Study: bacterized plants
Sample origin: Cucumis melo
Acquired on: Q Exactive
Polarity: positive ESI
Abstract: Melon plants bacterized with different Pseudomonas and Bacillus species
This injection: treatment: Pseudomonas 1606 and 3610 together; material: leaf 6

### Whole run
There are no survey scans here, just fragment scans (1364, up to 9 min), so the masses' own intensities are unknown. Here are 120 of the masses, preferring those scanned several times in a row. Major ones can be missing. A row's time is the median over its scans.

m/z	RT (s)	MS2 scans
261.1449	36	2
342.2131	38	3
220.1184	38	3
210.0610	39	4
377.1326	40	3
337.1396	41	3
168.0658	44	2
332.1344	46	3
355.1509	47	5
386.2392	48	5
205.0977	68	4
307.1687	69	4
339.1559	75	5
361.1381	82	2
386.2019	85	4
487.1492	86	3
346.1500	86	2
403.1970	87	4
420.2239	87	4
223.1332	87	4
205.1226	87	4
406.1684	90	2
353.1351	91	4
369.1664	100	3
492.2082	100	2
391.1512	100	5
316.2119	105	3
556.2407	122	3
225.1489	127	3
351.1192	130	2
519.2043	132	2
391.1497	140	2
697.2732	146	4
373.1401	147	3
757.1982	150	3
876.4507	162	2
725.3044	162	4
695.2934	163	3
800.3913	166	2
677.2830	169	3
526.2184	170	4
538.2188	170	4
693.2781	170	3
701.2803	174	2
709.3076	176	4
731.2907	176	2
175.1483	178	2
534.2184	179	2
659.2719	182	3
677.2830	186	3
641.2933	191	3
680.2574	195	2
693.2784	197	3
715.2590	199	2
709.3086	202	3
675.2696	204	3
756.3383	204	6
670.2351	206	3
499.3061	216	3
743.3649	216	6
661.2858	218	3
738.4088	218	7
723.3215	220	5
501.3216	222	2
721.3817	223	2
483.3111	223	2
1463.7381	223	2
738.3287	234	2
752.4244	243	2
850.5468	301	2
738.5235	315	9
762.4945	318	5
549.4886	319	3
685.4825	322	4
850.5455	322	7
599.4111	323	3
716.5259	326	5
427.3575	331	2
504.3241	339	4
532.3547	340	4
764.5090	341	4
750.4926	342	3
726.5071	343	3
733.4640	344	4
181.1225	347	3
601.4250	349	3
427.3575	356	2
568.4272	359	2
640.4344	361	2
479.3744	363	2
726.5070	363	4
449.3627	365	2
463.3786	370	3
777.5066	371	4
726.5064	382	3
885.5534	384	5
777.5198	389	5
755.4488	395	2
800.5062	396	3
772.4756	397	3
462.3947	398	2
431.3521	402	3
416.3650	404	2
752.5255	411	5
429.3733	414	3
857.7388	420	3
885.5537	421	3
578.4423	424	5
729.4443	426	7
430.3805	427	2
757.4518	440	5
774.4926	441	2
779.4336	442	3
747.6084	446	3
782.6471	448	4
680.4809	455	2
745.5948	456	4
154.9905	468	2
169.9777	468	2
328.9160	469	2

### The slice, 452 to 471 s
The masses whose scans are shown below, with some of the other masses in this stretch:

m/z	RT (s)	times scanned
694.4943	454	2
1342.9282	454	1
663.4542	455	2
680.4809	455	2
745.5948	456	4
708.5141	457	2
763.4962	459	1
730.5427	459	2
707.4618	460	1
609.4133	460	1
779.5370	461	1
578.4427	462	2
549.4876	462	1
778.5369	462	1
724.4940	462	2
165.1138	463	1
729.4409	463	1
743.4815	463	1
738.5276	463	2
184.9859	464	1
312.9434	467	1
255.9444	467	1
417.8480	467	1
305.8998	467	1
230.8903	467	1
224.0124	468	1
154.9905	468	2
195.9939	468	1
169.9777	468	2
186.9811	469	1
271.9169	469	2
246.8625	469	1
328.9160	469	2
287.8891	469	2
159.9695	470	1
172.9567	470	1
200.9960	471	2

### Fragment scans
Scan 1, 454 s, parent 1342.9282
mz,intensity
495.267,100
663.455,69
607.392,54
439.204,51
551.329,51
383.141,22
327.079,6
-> Best ion formula, uncertain: C84H130NO8P2+. This ion alone may not settle the call. Much of the strong signal is not assigned to this ion.

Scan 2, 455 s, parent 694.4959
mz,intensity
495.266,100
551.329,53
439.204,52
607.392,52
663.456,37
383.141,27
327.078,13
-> Formula candidates: C43H69NO4P+ 0.13.

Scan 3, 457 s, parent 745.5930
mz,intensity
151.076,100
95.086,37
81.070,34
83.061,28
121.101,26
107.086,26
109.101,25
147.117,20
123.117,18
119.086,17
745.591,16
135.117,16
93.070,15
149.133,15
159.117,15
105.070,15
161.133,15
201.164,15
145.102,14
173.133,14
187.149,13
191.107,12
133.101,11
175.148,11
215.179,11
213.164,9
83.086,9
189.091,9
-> Formula candidates: C53H77O2+ 0.76; C41H81N2O9+ 0.11. If right, neutral C53H76O2, [M+H]+. Assuming C53H77O2+: peaks explained: 215.179 C16H23+, 213.164 C16H21+, 201.164 C15H21+, 191.107 C12H15O2+, 189.091 C12H13O2+, 187.149 C14H19+, 175.148 C13H19+, 173.133 C13H17+, 161.133 C12H17+, 159.117 C12H15+, 151.076 C9H11O2+, 149.133 C11H17+, 147.117 C11H15+, 145.102 C11H13+, 135.117 C10H15+, 133.101 C10H13+, 123.117 C9H15+, 121.101 C9H13+, 119.086 C9H11+, 109.101 C8H13+, 107.086 C8H11+, 105.070 C8H9+, 95.086 C7H11+, 93.070 C7H9+, 83.086 C6H11+, 81.070 C6H9+.

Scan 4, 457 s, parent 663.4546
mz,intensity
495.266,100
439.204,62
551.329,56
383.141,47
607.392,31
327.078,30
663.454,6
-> C42H63O4P, seen as [M+H]+. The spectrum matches Tris(2,4-di-tert-butylphenyl)phosphate, CC(C)(C)c1ccc(OP(=O)(Oc2ccc(C(C)(C)C)cc2C(C)(C)C)Oc2ccc(C(C)(C)C)cc2C(C)(C)C)c(C(C)(C)C)c1 (MSI level 2).
Fragment ions:
663.454 C42H64O4P+ precursor
607.392 C38H56O4P+
551.329 C34H48O4P+
495.266 C30H40O4P+
439.204 C26H32O4P+
383.141 C22H24O4P+

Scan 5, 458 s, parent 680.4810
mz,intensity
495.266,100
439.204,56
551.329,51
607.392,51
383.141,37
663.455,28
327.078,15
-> Comes out with scan 4, and the two masses fit one molecule, C42H63O4P, as [M+H]+ there and [M+NH4]+ here. [M+NH4]+ of C42H63O4P, probably Tris(2,4-di-tert-butylphenyl)phosphate, CC(C)(C)c1ccc(OP(=O)(Oc2ccc(C(C)(C)C)cc2C(C)(C)C)Oc2ccc(C(C)(C)C)cc2C(C)(C)C)c(C(C)(C)C)c1. Estimated probability 0.84. Class: Organic phosphoric acids and derivatives.
Structure candidates for C42H63O4P [M+NH4]+, most likely first:
84% Tris(2,4-di-tert-butylphenyl)phosphate, CC(C)(C)c1ccc(OP(=O)(Oc2ccc(C(C)(C)C)cc2C(C)(C)C)Oc2ccc(C(C)(C)C)cc2C(C)(C)C)c(C(C)(C)C)c1
16% not listed
Fragment ions:
663.455 C42H64O4P+
607.392 C38H56O4P+
551.329 C34H48O4P+
495.266 C30H40O4P+
439.204 C26H32O4P+
383.141 C22H24O4P+
327.078 C18H16O4P+

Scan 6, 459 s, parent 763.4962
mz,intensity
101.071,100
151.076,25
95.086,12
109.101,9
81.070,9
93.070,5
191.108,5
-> Fragments with one fitting formula: 151.076 C9H11O2+, 109.101 C8H13+, 101.071 C4H9N2O+, 95.086 C7H11+, 81.070 C6H9+.

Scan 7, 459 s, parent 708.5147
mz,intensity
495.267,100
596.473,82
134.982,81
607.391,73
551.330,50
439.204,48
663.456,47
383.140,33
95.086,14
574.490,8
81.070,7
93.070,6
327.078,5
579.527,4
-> Precursor loses C2H7N to 663.456. Fragments with one fitting formula: 95.086 C7H11+, 93.070 C7H9+, 81.070 C6H9+.

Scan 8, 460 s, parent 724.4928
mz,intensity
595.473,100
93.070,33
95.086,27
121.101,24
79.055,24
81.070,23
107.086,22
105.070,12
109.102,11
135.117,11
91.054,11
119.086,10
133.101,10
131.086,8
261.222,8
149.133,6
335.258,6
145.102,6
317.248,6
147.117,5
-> Best ion formula, uncertain: C40H71NO8P+. Estimated probability 0.86.
Fragment ions:
595.473 C39H63O4+
335.258 C21H35O3+
317.248 C21H33O2+
261.222 C18H29O+
149.133 C11H17+
147.117 C11H15+
145.102 C11H13+
135.117 C10H15+
133.101 C10H13+
131.086 C10H11+
121.101 C9H13+
119.086 C9H11+
109.102 C8H13+
107.086 C8H11+
105.070 C8H9+
95.086 C7H11+
93.070 C7H9+
91.054 C7H7+
81.070 C6H9+
79.055 C6H7+

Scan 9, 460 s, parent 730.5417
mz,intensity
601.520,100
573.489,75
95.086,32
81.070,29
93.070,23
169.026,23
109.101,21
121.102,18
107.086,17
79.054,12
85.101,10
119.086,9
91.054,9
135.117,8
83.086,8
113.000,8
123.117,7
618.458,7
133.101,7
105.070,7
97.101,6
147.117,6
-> Best ion formula, uncertain: C40H77NO8P+. Estimated probability 0.55.
Fragment ions:
601.520 C39H69O4+
573.489 C37H65O4+
169.026 C4H10O5P+
147.117 C11H15+
135.117 C10H15+
133.101 C10H13+
123.117 C9H15+
121.102 C9H13+
119.086 C9H11+
113.000 CH6O4P+
109.101 C8H13+
107.086 C8H11+
105.070 C8H9+
97.101 C7H13+
95.086 C7H11+
93.070 C7H9+
91.054 C7H7+
85.101 C6H13+
83.086 C6H11+
81.070 C6H9+
79.054 C6H7+

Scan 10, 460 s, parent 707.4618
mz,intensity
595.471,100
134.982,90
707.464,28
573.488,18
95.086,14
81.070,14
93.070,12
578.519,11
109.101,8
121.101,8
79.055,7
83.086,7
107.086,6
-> Likely formula C38H69O8P ([M+Na]+, ion C38H69NaO8P+). Estimated probability 0.94. Class: Glycerophospholipids.
Fragment ions:
707.464 C38H69NaO8P+ precursor
573.488 C37H65O4+
134.982 CH5NaO4P+
121.101 C9H13+
109.101 C8H13+
107.086 C8H11+
95.086 C7H11+
93.070 C7H9+
83.086 C6H11+
81.070 C6H9+
79.055 C6H7+

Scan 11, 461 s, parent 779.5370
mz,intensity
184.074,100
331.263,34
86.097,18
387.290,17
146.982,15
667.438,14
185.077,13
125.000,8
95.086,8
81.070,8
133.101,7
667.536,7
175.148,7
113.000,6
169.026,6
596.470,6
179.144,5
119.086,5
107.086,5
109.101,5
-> Best ion formula, uncertain: C42H78NNaO8P+. The selected precursor is its M+1 isotope peak. Estimated probability 0.56.

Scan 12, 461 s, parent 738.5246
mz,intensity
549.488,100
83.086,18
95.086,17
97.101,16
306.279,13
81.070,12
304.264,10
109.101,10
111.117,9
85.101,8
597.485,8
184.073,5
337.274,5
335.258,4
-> Fragments with one fitting formula: 111.117 C8H15+, 109.101 C8H13+, 97.101 C7H13+, 95.086 C7H11+, 85.101 C6H13+, 83.086 C6H11+, 81.070 C6H9+.

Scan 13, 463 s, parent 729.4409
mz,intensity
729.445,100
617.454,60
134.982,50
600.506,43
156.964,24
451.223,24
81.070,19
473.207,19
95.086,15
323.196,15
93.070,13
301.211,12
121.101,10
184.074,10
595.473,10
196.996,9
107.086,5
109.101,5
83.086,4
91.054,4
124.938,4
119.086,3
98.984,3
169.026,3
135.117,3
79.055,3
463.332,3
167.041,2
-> Fragments with one fitting formula: 121.101 C9H13+, 119.086 C9H11+, 109.101 C8H13+, 107.086 C8H11+, 95.086 C7H11+, 93.070 C7H9+, 91.054 C7H7+, 83.086 C6H11+, 81.070 C6H9+.

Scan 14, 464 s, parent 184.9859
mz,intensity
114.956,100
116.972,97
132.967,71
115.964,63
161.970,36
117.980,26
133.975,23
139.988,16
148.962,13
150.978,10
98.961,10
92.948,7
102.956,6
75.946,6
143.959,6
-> Likely inorganic or metal-containing ion. Estimated probability 0.80.

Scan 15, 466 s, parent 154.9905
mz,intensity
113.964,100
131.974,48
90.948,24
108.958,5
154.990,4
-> Likely inorganic or metal-containing ion. Estimated probability 0.80.

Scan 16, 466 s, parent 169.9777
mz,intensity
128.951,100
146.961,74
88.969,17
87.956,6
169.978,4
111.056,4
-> Likely inorganic or metal-containing ion. Estimated probability 0.80.

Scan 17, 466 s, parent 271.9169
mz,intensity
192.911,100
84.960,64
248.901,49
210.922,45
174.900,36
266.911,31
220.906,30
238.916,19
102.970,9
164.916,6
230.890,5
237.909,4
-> Likely inorganic or metal-containing ion. Estimated probability 0.80.

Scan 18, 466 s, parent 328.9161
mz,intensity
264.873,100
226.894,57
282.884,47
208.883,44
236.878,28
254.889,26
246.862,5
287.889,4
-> Likely inorganic or metal-containing ion. Estimated probability 0.80.

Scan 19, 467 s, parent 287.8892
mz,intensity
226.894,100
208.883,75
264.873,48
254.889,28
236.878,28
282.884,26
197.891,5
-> Likely inorganic or metal-containing ion. Estimated probability 0.80.

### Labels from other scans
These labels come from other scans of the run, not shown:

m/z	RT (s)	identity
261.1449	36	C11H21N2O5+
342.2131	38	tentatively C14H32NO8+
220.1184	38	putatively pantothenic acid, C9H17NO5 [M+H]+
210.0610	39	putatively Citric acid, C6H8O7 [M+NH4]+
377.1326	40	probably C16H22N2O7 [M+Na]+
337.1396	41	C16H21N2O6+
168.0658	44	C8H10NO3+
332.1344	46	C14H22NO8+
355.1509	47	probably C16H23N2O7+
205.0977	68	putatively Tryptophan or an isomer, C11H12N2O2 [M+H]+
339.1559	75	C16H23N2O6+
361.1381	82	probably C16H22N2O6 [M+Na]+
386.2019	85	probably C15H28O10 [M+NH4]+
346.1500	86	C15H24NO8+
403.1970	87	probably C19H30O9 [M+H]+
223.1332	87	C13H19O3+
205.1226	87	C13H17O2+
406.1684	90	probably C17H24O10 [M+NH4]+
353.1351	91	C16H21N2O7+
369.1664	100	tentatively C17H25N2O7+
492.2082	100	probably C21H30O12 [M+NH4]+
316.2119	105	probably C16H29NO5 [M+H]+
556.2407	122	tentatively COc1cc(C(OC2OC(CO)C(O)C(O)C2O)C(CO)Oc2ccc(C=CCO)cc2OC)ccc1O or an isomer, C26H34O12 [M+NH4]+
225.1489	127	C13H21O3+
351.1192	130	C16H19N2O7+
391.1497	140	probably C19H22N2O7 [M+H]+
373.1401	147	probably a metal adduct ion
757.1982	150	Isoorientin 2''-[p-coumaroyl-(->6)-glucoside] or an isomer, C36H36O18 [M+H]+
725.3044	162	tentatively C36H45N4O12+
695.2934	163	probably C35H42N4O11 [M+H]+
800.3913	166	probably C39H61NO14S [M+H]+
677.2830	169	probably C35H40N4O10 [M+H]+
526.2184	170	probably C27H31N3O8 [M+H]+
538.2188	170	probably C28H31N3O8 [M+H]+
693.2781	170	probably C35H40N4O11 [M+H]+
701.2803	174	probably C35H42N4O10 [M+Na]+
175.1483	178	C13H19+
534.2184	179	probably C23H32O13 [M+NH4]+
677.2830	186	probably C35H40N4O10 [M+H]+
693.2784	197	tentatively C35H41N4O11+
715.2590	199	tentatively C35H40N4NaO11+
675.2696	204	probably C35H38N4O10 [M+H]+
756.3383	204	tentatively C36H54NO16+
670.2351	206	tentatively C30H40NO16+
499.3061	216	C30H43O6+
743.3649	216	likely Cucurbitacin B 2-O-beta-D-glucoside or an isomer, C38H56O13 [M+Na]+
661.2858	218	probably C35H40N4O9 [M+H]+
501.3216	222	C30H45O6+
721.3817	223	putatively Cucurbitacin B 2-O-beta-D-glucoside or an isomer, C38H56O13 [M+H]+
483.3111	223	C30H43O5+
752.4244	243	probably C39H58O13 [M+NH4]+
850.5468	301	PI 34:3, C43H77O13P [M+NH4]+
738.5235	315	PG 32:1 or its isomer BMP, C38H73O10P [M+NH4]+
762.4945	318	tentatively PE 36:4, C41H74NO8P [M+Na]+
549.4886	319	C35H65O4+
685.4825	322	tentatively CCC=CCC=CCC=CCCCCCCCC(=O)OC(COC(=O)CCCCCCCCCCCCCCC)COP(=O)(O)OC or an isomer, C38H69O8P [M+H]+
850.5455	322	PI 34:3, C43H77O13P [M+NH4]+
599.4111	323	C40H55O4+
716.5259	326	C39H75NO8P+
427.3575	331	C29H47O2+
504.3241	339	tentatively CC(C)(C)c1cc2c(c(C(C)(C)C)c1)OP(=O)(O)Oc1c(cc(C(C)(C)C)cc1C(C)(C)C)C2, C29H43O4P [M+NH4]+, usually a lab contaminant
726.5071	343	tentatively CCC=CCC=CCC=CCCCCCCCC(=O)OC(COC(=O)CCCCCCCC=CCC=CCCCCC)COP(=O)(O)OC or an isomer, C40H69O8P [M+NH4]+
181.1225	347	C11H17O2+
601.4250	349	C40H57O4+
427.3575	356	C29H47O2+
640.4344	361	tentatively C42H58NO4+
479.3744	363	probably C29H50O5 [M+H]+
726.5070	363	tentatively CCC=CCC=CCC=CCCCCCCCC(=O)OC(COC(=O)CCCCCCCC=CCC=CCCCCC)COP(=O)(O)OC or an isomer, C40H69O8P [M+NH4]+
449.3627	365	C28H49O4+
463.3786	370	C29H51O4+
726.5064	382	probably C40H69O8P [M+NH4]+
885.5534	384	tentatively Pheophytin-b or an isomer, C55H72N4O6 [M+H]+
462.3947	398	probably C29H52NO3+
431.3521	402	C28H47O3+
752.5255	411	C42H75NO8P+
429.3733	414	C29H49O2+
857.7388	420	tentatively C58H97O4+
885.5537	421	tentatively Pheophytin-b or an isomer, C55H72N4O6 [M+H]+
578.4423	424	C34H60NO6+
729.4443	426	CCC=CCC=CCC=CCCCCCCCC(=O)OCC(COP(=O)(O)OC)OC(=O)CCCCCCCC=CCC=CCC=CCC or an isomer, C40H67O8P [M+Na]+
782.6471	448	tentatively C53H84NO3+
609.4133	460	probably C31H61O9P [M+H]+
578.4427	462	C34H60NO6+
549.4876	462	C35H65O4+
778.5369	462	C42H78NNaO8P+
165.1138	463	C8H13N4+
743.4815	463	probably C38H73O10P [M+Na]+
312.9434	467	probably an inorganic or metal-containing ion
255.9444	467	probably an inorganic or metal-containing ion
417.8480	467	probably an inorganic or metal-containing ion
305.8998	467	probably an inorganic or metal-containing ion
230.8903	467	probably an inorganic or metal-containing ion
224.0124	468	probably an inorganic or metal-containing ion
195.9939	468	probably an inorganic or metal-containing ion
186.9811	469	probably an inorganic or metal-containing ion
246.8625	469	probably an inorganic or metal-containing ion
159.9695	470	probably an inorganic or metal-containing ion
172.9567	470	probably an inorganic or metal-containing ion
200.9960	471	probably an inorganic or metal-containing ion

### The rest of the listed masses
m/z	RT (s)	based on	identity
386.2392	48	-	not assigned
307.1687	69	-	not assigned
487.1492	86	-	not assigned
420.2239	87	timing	probably [M+NH4]+ of the molecule that gives 403.1970 (C19H30O9)
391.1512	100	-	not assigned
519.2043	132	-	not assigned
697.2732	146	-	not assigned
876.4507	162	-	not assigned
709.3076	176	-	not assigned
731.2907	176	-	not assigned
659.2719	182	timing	probably [M+H-H2O]+ of the molecule that gives 677.2830 (C35H40N4O10)
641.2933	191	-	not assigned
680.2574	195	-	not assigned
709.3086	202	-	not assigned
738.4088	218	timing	probably [M+NH4]+ of the molecule that gives 721.3817 (putatively Cucurbitacin B 2-O-beta-D-glucoside or an isomer)
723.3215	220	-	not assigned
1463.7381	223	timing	probably [2M+Na]+ of the molecule that gives 721.3817 (putatively Cucurbitacin B 2-O-beta-D-glucoside or an isomer)
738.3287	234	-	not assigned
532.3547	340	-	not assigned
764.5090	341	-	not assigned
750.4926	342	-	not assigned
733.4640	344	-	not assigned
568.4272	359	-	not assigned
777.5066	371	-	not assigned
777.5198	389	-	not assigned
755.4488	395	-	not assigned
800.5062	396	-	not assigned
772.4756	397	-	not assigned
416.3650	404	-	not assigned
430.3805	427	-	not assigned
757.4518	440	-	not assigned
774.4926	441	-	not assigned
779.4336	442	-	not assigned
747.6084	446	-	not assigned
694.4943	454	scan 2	not assigned
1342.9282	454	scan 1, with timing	probably [2M+NH4]+ of the molecule that gives 663.4542 (putatively Tris(2,4-di-tert-butylphenyl)phosphate), usually a lab contaminant
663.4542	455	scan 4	putatively Tris(2,4-di-tert-butylphenyl)phosphate, C42H63O4P [M+H]+, usually a lab contaminant
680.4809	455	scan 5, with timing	probably [M+NH4]+ of the molecule that gives 663.4542 (putatively Tris(2,4-di-tert-butylphenyl)phosphate), usually a lab contaminant
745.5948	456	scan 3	not assigned
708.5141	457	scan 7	not assigned
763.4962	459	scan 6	not assigned
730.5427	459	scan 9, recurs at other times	tentatively C40H77NO8P+ (perhaps background, or a peak's tail)
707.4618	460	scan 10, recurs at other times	probably C38H69O8P [M+Na]+ (perhaps background, or a peak's tail)
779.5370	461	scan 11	perhaps an isotope peak of C42H78NNaO8P+
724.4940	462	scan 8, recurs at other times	tentatively C40H71NO8P+ (perhaps background, or a peak's tail)
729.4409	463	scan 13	not assigned
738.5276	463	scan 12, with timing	probably [M+NH4]+ of the molecule that gives 743.4815 (C38H73O10P)
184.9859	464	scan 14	probably an inorganic or metal-containing ion
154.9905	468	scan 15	probably an inorganic or metal-containing ion
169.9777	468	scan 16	probably an inorganic or metal-containing ion
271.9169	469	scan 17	probably an inorganic or metal-containing ion
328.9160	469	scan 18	probably an inorganic or metal-containing ion
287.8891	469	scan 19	probably an inorganic or metal-containing ion

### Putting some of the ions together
- At 87 s, 2 masses probably come from one molecule, C19H30O9: 403.1970 [M+H]+ and 420.2239 [M+NH4]+.
- At 186 s, 2 masses probably come from one molecule, C35H40N4O10: 677.2830 [M+H]+ and 659.2719 [M+H-H2O]+.
- At 223 s, 3 masses probably come from one molecule, putatively Cucurbitacin B 2-O-beta-D-glucoside or an isomer (C38H56O13): 721.3817 [M+H]+, 738.4088 [M+NH4]+ and 1463.7381 [2M+Na]+.
- At 455 s, 3 masses probably come from one molecule, putatively Tris(2,4-di-tert-butylphenyl)phosphate (C42H63O4P), usually a lab contaminant: 663.4542 [M+H]+, 680.4809 [M+NH4]+ and 1342.9282 [2M+NH4]+.
- At 463 s, 2 masses probably come from one molecule, C38H73O10P: 743.4815 [M+Na]+ and 738.5276 [M+NH4]+.